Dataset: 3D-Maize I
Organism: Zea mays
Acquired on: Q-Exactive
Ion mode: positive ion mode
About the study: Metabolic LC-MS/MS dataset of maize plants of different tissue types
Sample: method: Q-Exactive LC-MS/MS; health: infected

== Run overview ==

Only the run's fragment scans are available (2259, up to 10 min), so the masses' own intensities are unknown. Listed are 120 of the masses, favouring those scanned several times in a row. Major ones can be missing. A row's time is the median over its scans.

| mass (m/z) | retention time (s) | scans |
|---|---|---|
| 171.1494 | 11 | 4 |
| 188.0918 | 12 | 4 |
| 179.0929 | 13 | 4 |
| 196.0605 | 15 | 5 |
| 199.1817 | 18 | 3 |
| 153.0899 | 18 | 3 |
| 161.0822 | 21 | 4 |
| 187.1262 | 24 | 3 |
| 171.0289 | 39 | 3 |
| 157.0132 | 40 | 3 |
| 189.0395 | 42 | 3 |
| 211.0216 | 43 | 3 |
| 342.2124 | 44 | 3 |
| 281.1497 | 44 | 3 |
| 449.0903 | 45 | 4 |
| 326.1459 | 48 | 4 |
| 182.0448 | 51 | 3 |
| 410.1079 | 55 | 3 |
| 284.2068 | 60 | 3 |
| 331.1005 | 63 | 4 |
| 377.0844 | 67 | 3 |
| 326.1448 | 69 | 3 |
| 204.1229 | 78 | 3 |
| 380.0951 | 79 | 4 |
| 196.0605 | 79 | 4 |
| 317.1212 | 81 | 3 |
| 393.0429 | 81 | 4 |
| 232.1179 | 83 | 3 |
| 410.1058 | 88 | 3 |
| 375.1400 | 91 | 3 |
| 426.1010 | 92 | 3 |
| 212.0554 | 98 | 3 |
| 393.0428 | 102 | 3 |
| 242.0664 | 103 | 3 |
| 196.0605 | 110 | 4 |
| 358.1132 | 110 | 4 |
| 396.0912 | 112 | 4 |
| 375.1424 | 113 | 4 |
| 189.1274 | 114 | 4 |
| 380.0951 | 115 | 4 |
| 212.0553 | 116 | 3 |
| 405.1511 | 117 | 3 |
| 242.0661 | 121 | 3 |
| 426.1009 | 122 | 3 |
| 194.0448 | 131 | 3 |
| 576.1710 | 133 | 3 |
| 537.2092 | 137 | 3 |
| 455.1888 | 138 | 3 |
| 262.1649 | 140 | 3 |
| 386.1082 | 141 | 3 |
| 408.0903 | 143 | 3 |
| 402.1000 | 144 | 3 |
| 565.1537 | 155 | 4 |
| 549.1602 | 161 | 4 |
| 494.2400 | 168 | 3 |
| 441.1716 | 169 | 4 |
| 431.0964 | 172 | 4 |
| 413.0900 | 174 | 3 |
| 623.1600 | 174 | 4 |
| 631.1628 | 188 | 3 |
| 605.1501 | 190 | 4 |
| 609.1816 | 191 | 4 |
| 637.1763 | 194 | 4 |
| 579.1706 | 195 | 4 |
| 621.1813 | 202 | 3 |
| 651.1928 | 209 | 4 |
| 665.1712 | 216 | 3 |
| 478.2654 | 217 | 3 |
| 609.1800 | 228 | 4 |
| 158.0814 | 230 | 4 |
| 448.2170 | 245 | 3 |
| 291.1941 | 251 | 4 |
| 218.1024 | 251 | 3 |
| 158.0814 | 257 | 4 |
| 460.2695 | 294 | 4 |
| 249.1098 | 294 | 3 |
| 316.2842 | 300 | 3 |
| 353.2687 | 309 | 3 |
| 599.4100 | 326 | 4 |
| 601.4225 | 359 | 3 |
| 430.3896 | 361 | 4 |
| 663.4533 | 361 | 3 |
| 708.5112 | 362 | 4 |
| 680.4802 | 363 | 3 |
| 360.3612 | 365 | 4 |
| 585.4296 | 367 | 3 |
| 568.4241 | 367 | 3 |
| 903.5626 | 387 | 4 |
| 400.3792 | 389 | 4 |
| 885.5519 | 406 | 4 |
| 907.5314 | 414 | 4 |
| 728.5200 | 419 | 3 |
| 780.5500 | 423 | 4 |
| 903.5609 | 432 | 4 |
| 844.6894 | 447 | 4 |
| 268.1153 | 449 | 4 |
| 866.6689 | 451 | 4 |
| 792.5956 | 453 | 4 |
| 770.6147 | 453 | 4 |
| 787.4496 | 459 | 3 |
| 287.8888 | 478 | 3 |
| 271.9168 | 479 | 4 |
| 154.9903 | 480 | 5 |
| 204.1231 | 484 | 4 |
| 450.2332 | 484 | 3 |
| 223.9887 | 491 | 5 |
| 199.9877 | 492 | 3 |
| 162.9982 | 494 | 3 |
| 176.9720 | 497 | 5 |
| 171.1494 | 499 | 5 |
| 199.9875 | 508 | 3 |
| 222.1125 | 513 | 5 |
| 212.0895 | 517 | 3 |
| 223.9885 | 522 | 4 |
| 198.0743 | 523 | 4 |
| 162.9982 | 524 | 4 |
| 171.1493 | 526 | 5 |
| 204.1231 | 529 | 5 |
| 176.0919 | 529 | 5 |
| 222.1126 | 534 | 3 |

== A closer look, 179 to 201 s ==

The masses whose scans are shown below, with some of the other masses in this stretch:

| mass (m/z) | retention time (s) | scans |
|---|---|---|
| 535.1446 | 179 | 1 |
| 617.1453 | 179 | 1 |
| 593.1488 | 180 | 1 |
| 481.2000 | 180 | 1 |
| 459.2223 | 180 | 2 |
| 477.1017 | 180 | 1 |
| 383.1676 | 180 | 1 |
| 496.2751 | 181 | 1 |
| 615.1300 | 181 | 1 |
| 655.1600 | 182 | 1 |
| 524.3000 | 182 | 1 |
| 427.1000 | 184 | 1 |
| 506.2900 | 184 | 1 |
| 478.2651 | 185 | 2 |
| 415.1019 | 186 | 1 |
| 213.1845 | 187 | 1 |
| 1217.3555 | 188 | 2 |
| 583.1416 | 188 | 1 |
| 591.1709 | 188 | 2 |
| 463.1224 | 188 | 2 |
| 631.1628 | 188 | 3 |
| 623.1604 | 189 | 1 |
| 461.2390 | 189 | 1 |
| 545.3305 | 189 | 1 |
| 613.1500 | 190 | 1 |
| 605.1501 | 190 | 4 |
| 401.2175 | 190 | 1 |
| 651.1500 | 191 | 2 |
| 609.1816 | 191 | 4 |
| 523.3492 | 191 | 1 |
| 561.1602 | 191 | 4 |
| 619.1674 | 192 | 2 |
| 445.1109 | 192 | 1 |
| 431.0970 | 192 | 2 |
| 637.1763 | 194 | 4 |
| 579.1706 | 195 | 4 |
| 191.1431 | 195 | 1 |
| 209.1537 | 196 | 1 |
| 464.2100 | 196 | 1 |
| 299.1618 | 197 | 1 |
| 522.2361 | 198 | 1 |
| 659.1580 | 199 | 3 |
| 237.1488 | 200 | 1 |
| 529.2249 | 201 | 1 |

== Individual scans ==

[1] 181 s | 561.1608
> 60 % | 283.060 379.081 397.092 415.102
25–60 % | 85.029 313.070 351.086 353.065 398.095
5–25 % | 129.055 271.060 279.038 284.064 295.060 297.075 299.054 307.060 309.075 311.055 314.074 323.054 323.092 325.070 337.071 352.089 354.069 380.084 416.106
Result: cassiaoccidentalin A, CC1OC(c2c(O)cc3oc(-c4ccc(O)cc4)cc(=O)c3c2O)C(OC2OC(C)C(O)C(O)C2O)C(=O)C1O or a close isomer (C27H28O13, [M+H]+). Class: Flavonoids.
Peak assignments:
  85.029 C4H5O2+
  129.055 C6H9O3+
  271.060 C15H11O5+
  283.060 C16H11O5+
  295.060 C17H11O5+
  297.075 C17H13O5+
  299.054 C16H11O6+
  307.060 C18H11O5+
  311.055 C17H11O6+
  313.070 C17H13O6+
  323.054 C18H11O6+
  323.092 C19H15O5+
  337.071 C19H13O6+
  351.086 C20H15O6+
  353.065 C19H13O7+
  379.081 C21H15O7+
  397.092 C21H17O8+
  415.102 C21H19O9+
Ranked candidates for C27H28O13 [M+H]+:
  cassiaoccidentalin A, CC1OC(c2c(O)cc3oc(-c4ccc(O)cc4)cc(=O)c3c2O)C(OC2OC(C)C(O)C(O)C2O)C(=O)C1O, p=17%
  CC1OC(c2c(O)cc(O)c3c(=O)cc(-c4ccc(O)cc4)oc23)C(OC2OC(C)C(O)C(O)C2O)C(=O)C1O, p=4%
  other, p=79%

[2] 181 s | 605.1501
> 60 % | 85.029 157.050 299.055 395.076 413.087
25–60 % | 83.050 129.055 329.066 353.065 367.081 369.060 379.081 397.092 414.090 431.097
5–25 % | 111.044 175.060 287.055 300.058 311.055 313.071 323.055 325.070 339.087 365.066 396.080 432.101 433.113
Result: C28H29O15+; most likely C28H28O15 as [M+H]+. No structure assigned. Class: Flavonoids.
Peak assignments:
  83.050 C5H7O+
  85.029 C4H5O2+
  111.044 C6H7O2+
  129.055 C6H9O3+
  157.050 C7H9O4+
  175.060 C7H11O5+
  287.055 C15H11O6+
  299.055 C16H11O6+
  311.055 C17H11O6+
  313.071 C17H13O6+
  323.055 C18H11O6+
  325.070 C18H13O6+
  329.066 C17H13O7+
  339.087 C19H15O6+
  353.065 C19H13O7+
  365.066 C20H13O7+
  367.081 C20H15O7+
  369.060 C19H13O8+
  379.081 C21H15O7+
  395.076 C21H15O8+
  397.092 C21H17O8+
  413.087 C21H17O9+
  431.097 C21H19O10+
  433.113 C21H21O10+

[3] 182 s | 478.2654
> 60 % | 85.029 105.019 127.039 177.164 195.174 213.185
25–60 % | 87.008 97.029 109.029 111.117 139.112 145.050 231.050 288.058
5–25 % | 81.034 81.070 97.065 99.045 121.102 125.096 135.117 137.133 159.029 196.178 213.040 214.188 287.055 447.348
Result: C22H40NO10+; most likely C22H36O10 as [M+NH4]+. No structure assigned.
Peak assignments:
  81.034 C5H5O+
  81.070 C6H9+
  85.029 C4H5O2+
  87.008 C3H3O3+
  97.029 C5H5O2+
  97.065 C6H9O+
  99.045 C5H7O2+
  105.019 C3H5O4+
  109.029 C6H5O2+
  111.117 C8H15+
  121.102 C9H13+
  125.096 C8H13O+
  127.039 C6H7O3+
  135.117 C10H15+
  137.133 C10H17+
  139.112 C9H15O+
  145.050 C6H9O4+
  159.029 C6H7O5+
  177.164 C13H21+
  195.174 C13H23O+
  213.040 C9H9O6+
  213.185 C13H25O2+
  231.050 C9H11O7+

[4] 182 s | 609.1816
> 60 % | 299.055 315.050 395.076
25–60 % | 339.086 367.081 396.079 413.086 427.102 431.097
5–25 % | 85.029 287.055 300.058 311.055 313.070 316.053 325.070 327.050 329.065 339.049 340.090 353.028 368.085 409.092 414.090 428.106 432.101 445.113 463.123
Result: Tentative: Diosmin (C28H32O15, [M+H]+), COc1ccc(-c2cc(=O)c3c(O)cc(OC4OC(COC5OC(C)C(O)C(O)C5O)C(O)C(O)C4O)cc3o2)cc1O, or a close isomer.
Peak assignments:
  287.055 C15H11O6+
  329.065 C17H13O7+
  339.086 C19H15O6+
  367.081 C20H15O7+
  413.086 C21H17O9+
  431.097 C21H19O10+
  445.113 C22H21O10+
  463.123 C22H23O11+

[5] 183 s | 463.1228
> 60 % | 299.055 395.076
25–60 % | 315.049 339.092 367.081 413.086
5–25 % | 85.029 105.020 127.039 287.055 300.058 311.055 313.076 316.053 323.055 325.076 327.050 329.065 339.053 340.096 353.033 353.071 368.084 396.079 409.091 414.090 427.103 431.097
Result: Ion formula C22H23O11+; adduct and structure open.
Peak assignments:
  85.029 C4H5O2+
  127.039 C6H7O3+
  287.055 C15H11O6+
  299.055 C16H11O6+
  311.055 C17H11O6+
  313.076 C10H17O11+
  315.049 C16H11O7+
  325.076 C11H17O11+
  327.050 C17H11O7+
  329.065 C17H13O7+
  367.081 C20H15O7+
  395.076 C21H15O8+
  409.091 C22H17O8+ loss of 3 H2O
  413.086 C21H17O9+
  427.103 C22H19O9+ loss of 2 H2O
  431.097 C21H19O10+ loss of CH4O

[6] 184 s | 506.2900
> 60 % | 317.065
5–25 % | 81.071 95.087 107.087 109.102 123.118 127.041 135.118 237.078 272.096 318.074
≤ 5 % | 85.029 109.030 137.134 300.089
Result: Fragments with one fitting formula: 123.118 C9H15+, 109.102 C8H13+. No formula scored well. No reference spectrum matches.

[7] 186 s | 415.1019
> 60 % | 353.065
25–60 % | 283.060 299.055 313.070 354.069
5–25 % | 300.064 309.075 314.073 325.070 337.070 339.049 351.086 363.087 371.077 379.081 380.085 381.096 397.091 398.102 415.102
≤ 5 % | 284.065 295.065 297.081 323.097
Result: Ion formula C21H19O9+; adduct and structure open. Class: Flavonoids. Possibly formed in the source.
Peak assignments:
  283.060 C16H11O5+
  299.055 C16H11O6+
  309.075 C18H13O5+
  313.070 C17H13O6+
  325.070 C18H13O6+ loss of C3H6O3
  337.070 C19H13O6+ loss of C2H6O3
  339.049 C18H11O7+ loss of C3H8O2
  351.086 C20H15O6+ loss of CH2O2 + H2O
  353.065 C19H13O7+ loss of C2H6O2
  371.077 C19H15O8+ loss of C2H4O
  379.081 C21H15O7+ loss of 2 H2O
  397.091 C21H17O8+ loss of H2O
  415.102 precursor

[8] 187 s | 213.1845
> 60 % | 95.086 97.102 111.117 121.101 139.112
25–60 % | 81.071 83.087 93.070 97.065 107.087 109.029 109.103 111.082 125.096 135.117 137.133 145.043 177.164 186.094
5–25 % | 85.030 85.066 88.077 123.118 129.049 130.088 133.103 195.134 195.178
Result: [M+H]+ of C13H24O2; a weak lead is delta-Tridecalactone, CCCCCCCCC1CCCC(=O)O1 or something close to it. Class: Lactones.
Peak assignments:
  81.071 C6H9+
  85.066 C5H9O+
  93.070 C7H9+
  95.086 C7H11+
  97.065 C6H9O+
  97.102 C7H13+
  111.117 C8H15+
  125.096 C8H13O+ loss of C5H12O
  133.103 C10H13+
  135.117 C10H15+
  137.133 C10H17+ loss of C3H8O2
  139.112 C9H15O+ loss of C4H10O
  177.164 C13H21+ loss of 2 H2O

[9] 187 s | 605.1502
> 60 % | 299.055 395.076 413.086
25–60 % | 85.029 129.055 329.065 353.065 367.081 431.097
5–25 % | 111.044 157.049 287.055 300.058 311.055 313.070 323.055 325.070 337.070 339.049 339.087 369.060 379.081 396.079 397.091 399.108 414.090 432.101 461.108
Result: C28H29O15+; most likely C28H28O15 as [M+H]+. No structure assigned. Class: Flavonoids.
Peak assignments:
  85.029 C4H5O2+
  111.044 C6H7O2+
  129.055 C6H9O3+
  157.049 C7H9O4+
  287.055 C15H11O6+
  299.055 C16H11O6+
  311.055 C17H11O6+
  313.070 C17H13O6+
  323.055 C18H11O6+
  325.070 C18H13O6+
  329.065 C17H13O7+
  337.070 C19H13O6+
  339.049 C18H11O7+
  339.087 C19H15O6+
  353.065 C19H13O7+
  367.081 C20H15O7+
  369.060 C19H13O8+
  379.081 C21H15O7+
  395.076 C21H15O8+
  397.091 C21H17O8+
  399.108 C21H19O8+
  413.086 C21H17O9+
  431.097 C21H19O10+
  461.108 C22H21O11+

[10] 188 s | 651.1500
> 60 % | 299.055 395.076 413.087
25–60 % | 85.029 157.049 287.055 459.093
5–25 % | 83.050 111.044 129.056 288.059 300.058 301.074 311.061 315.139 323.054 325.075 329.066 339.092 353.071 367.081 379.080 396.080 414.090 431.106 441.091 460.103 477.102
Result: Fragments with one fitting formula: 85.029 C4H5O2+, 83.050 C5H7O+. No formula scored well. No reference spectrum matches.

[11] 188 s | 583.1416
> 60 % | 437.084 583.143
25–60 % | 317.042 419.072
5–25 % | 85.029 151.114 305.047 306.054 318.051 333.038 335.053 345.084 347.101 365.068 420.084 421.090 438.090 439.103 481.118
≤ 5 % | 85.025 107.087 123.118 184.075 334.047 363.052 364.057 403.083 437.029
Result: Elutes with scan 1, and together they fit one molecule, C27H28O13, as [M+H]+ there and [M+Na]+ here. The ion is then C27H28NaO13+.
Peak assignments:
  85.029 C4H5O2+
  123.118 C9H15+
  306.054 C18H10O5+•
  317.042 C17H10NaO5+
  318.051 C17H11NaO5+•
  335.053 C17H12NaO6+
  345.084 C14H17O10+
  363.052 C20H11O7+
  420.084 C21H17NaO8+•
  421.090 C21H18NaO8+
  437.084 C21H18NaO9+
  583.143 precursor
Ranked candidates for C27H28O13 [M+Na]+:
  Apimaysin, CC1OC(c2c(O)cc3oc(-c4ccc(O)cc4)cc(=O)c3c2O)C(OC2OC(C)C(O)C(O)C2O)C(O)C1=O, p=28%
  CC1OC(c2c(O)cc(O)c3c(=O)cc(-c4ccc(O)cc4)oc23)C(OC2OC(C)C(O)C(O)C2O)C(O)C1=O (in silico), p=6%
  other, p=66%

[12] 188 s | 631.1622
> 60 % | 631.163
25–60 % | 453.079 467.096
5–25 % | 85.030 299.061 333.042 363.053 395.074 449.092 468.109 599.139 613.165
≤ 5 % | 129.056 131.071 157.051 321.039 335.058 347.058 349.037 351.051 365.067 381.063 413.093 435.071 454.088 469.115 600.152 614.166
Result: Appears at about the same time as scan 4, and the two masses fit one molecule, C28H32O15, as [M+H]+ there and [M+Na]+ here. Without that clue: [M+Na]+ of C28H32O15; a weak lead is COc1cc2oc(-c3ccc(O)c(O)c3)cc(=O)c2c(O)c1C1OC(CO)C(O)C(O)C1OC1OC(C)C(O)C(O)C1O or something close to it.
Peak assignments:
  131.071 C6H11O3+
  157.051 C7H9O4+
  333.042 C10H14NaO11+
  351.051 C19H11O7+
  363.053 C11H16NaO12+
  365.067 C20H13O7+
  381.063 C20H13O8+
  395.074 C19H16NaO8+
  435.071 C21H16NaO9+
  453.079 C21H18NaO10+
  454.088 C21H19NaO10+•
  467.096 C22H20NaO10+
  599.139 C27H28NaO14+ loss of CH4O
  631.163 precursor

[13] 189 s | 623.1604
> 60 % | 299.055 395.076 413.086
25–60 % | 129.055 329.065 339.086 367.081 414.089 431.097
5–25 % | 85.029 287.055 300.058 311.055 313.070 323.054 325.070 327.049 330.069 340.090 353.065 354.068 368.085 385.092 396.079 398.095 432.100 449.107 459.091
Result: C28H31O16+; most likely C28H30O16 as [M+H]+. No structure assigned.
Peak assignments:
  85.029 C4H5O2+
  129.055 C6H9O3+
  287.055 C15H11O6+
  299.055 C16H11O6+
  311.055 C17H11O6+
  313.070 C17H13O6+
  323.054 C18H11O6+
  325.070 C18H13O6+
  327.049 C17H11O7+
  329.065 C17H13O7+
  339.086 C19H15O6+
  353.065 C19H13O7+
  367.081 C20H15O7+
  385.092 C20H17O8+
  395.076 C21H15O8+
  413.086 C21H17O9+
  431.097 C21H19O10+
  449.107 C21H21O11+
  459.091 C22H19O11+

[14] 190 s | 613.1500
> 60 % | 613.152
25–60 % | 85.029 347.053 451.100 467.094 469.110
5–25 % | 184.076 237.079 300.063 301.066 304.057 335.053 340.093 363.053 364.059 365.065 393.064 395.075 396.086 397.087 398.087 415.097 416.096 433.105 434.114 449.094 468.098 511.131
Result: Mass differences fit C6H10O4 to 467.094, C6H10O5 to 451.100. Fragments with one fitting formula: 85.029 C4H5O2+. No formula scored well. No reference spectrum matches.

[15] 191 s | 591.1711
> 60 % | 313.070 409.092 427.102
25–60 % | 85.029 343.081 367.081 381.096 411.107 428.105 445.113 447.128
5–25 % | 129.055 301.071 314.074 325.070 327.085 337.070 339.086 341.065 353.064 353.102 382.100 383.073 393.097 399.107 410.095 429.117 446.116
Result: C28H31O14+; most likely C28H30O14 as [M+H]+. No structure assigned. Class: Flavonoids.
Peak assignments:
  85.029 C4H5O2+
  129.055 C6H9O3+
  301.071 C16H13O6+
  313.070 C17H13O6+
  325.070 C18H13O6+
  327.085 C18H15O6+
  337.070 C19H13O6+
  339.086 C19H15O6+
  341.065 C18H13O7+
  343.081 C18H15O7+
  353.102 C20H17O6+
  367.081 C20H15O7+
  381.096 C21H17O7+
  393.097 C22H17O7+
  399.107 C21H19O8+
  409.092 C22H17O8+
  411.107 C22H19O8+
  427.102 C22H19O9+
  445.113 C22H21O10+
  447.128 C22H23O10+
Ranked candidates for C28H30O14 [M+H]+:
  COc1cc(-c2cc(=O)c3c(O)c(C4OC(C)C(O)C(=O)C4OC4OC(C)C(O)C(O)C4O)c(O)cc3o2)ccc1O (in silico), p=13%
  other, p=87%

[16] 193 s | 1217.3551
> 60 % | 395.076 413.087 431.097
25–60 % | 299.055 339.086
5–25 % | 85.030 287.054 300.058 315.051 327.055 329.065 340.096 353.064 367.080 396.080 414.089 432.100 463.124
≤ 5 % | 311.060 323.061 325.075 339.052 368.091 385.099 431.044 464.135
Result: Comes out with scan 4, and together they fit one molecule, C28H32O15, as [M+H]+ there and [2M+H]+ here. So this ion is probably C56H65O30+.
Peak assignments:
  287.054 C15H11O6+
  299.055 C16H11O6+
  311.060 C10H15O11+
  315.051 C16H11O7+
  323.061 C11H15O11+
  329.065 C17H13O7+
  339.052 C18H11O7+
  339.086 C19H15O6+
  367.080 C20H15O7+
  385.099 C13H21O13+
  395.076 C21H15O8+
  413.087 C21H17O9+
  431.097 C21H19O10+
  463.124 C22H23O11+

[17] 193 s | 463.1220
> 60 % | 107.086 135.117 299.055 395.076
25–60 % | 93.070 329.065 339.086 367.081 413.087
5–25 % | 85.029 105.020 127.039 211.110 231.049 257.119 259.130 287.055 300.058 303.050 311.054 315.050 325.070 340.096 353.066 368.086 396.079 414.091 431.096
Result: Best ion formula, uncertain: C22H23O11+.
Peak assignments:
  85.029 C4H5O2+
  93.070 C7H9+
  107.086 C8H11+
  127.039 C6H7O3+
  135.117 C10H15+
  257.119 C16H17O3+
  287.055 C15H11O6+
  299.055 C16H11O6+
  303.050 C15H11O7+
  311.054 C17H11O6+
  315.050 C16H11O7+
  325.070 C18H13O6+
  329.065 C17H13O7+
  339.086 C19H15O6+
  353.066 C19H13O7+
  367.081 C20H15O7+
  395.076 C21H15O8+
  413.087 C21H17O9+

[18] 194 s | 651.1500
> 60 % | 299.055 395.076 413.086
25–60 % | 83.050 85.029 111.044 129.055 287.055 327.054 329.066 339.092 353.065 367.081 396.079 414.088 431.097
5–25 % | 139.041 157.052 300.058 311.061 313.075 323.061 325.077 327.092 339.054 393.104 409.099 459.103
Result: Fragments with one fitting formula: 111.044 C6H7O2+, 85.029 C4H5O2+, 83.050 C5H7O+. No formula scored well. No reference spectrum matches.

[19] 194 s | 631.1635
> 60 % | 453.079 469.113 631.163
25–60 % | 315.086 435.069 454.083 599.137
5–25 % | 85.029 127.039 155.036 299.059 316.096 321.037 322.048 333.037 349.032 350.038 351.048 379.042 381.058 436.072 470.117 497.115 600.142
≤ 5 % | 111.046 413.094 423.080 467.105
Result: This mass peaks at the same time as that of scan 4, and together they fit one molecule, C28H32O15, as [M+H]+ there and [M+Na]+ here. That would make the ion C28H32NaO15+.
Peak assignments:
  85.029 C4H5O2+
  127.039 C6H7O3+
  299.059 C7H16NaO11+
  321.037 C16H10NaO6+
  333.037 C17H10NaO6+
  349.032 C17H10NaO7+
  351.048 C17H12NaO7+
  379.042 C18H12NaO8+
  381.058 C18H14NaO8+
  423.080 C15H19O14+
  435.069 C21H16NaO9+
  453.079 C21H18NaO10+
  599.137 C27H28NaO14+ loss of CH4O
  631.163 precursor

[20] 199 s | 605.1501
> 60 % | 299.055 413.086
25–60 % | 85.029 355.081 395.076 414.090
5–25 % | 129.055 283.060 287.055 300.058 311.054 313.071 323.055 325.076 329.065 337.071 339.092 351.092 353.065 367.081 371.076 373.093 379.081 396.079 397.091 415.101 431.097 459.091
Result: Comes out with scan 13, and together they fit one molecule, C28H30O16, as [M+H]+ there and [M+H-H2O]+ here. So this ion is probably C28H29O15+.
Peak assignments:
  85.029 C4H5O2+
  129.055 C6H9O3+
  283.060 C16H11O5+
  287.055 C15H11O6+
  299.055 C16H11O6+
  311.054 C17H11O6+
  313.071 C17H13O6+
  323.055 C18H11O6+
  325.076 C11H17O11+
  329.065 C17H13O7+
  337.071 C19H13O6+
  339.092 C12H19O11+
  351.092 C13H19O11+
  353.065 C19H13O7+
  355.081 C19H15O7+
  367.081 C20H15O7+
  371.076 C19H15O8+
  373.093 C19H17O8+
  379.081 C21H15O7+
  395.076 C21H15O8+
  413.086 C21H17O9+
  431.097 C21H19O10+
  459.091 C22H19O11+

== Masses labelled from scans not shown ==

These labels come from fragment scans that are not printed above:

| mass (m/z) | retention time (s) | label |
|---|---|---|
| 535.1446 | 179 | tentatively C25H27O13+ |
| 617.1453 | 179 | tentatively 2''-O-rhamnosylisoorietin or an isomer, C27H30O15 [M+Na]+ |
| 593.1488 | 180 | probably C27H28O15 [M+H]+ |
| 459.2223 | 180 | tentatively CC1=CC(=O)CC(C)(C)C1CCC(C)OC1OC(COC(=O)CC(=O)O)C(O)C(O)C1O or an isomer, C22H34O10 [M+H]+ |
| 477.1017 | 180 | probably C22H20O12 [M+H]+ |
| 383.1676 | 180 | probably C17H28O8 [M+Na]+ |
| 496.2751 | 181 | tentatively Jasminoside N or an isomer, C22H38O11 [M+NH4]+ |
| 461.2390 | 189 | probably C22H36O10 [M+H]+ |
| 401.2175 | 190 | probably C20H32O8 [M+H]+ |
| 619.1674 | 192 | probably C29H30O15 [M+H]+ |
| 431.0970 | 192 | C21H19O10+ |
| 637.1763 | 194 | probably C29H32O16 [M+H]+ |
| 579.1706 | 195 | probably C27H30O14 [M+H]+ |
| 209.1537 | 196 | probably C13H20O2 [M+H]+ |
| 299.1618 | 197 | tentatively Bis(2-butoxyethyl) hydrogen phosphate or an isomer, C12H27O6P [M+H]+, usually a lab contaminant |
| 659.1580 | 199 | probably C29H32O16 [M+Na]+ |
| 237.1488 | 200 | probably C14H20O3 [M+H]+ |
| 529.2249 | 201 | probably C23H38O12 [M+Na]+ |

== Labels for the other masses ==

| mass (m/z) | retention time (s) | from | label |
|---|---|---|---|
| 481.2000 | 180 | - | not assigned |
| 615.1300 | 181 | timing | probably [M+Na]+ of the molecule that gives 593.1488 (C27H28O15) |
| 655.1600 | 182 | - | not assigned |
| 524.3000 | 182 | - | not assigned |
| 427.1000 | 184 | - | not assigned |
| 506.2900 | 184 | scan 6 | not assigned |
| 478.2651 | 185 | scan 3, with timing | probably [M+NH4]+ of the molecule that gives 461.2390 (C22H36O10) |
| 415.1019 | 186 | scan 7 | C21H19O9+ |
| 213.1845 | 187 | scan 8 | tentatively delta-Tridecalactone or an isomer, C13H24O2 [M+H]+ |
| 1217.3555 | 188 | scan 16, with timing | probably [2M+H]+ of the molecule that gives 609.1816 (tentatively Diosmin or an isomer) |
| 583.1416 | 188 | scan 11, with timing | probably [M+Na]+ of the molecule that gives 561.1602 (cassiaoccidentalin A or an isomer) |
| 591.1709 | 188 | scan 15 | probably C28H30O14 [M+H]+ |
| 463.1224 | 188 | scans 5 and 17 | C22H23O11+ |
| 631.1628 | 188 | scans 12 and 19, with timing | tentatively COc1cc2oc(-c3ccc(O)c(O)c3)cc(=O)c2c(O)c1C1OC(CO)C(O)C(O)C1OC1OC(C)C(O)C(O)C1O or an isomer, C28H32O15 [M+Na]+, though it may just be [M+Na]+ of the molecule that gives 609.1816 (tentatively Diosmin or an isomer) |
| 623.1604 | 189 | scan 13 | probably C28H30O16 [M+H]+ |
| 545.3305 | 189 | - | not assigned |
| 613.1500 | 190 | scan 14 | not assigned |
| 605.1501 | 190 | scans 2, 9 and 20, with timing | probably [M+H-H2O]+ of the molecule that gives 623.1604 (C28H30O16) |
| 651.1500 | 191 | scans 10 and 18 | not assigned |
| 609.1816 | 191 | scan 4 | tentatively Diosmin or an isomer, C28H32O15 [M+H]+ |
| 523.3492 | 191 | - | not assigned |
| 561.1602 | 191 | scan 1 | cassiaoccidentalin A or an isomer, C27H28O13 [M+H]+ |
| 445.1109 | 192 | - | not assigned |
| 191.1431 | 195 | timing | probably [M+H-H2O]+ of the molecule that gives 209.1537 (C13H20O2) |
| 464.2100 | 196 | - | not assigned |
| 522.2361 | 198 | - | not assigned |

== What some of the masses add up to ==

- At 180 s, 2 masses probably come from one molecule, C27H28O15: 593.1488 [M+H]+ and 615.1300 [M+Na]+.
- At 189 s, 2 masses probably come from one molecule, C28H30O16: 623.1604 [M+H]+ and 605.1501 [M+H-H2O]+.
- At 189 s, 2 masses probably come from one molecule, C22H36O10: 461.2390 [M+H]+ and 478.2651 [M+NH4]+.
- At 191 s, 2 masses probably come from one molecule, tentatively Diosmin or an isomer (C28H32O15): 609.1816 [M+H]+ and 1217.3555 [2M+H]+.
- At 191 s, 2 masses probably come from one molecule, cassiaoccidentalin A or an isomer (C27H28O13): 561.1602 [M+H]+ and 583.1416 [M+Na]+.
- At 196 s, 2 masses probably come from one molecule, C13H20O2: 209.1537 [M+H]+ and 191.1431 [M+H-H2O]+.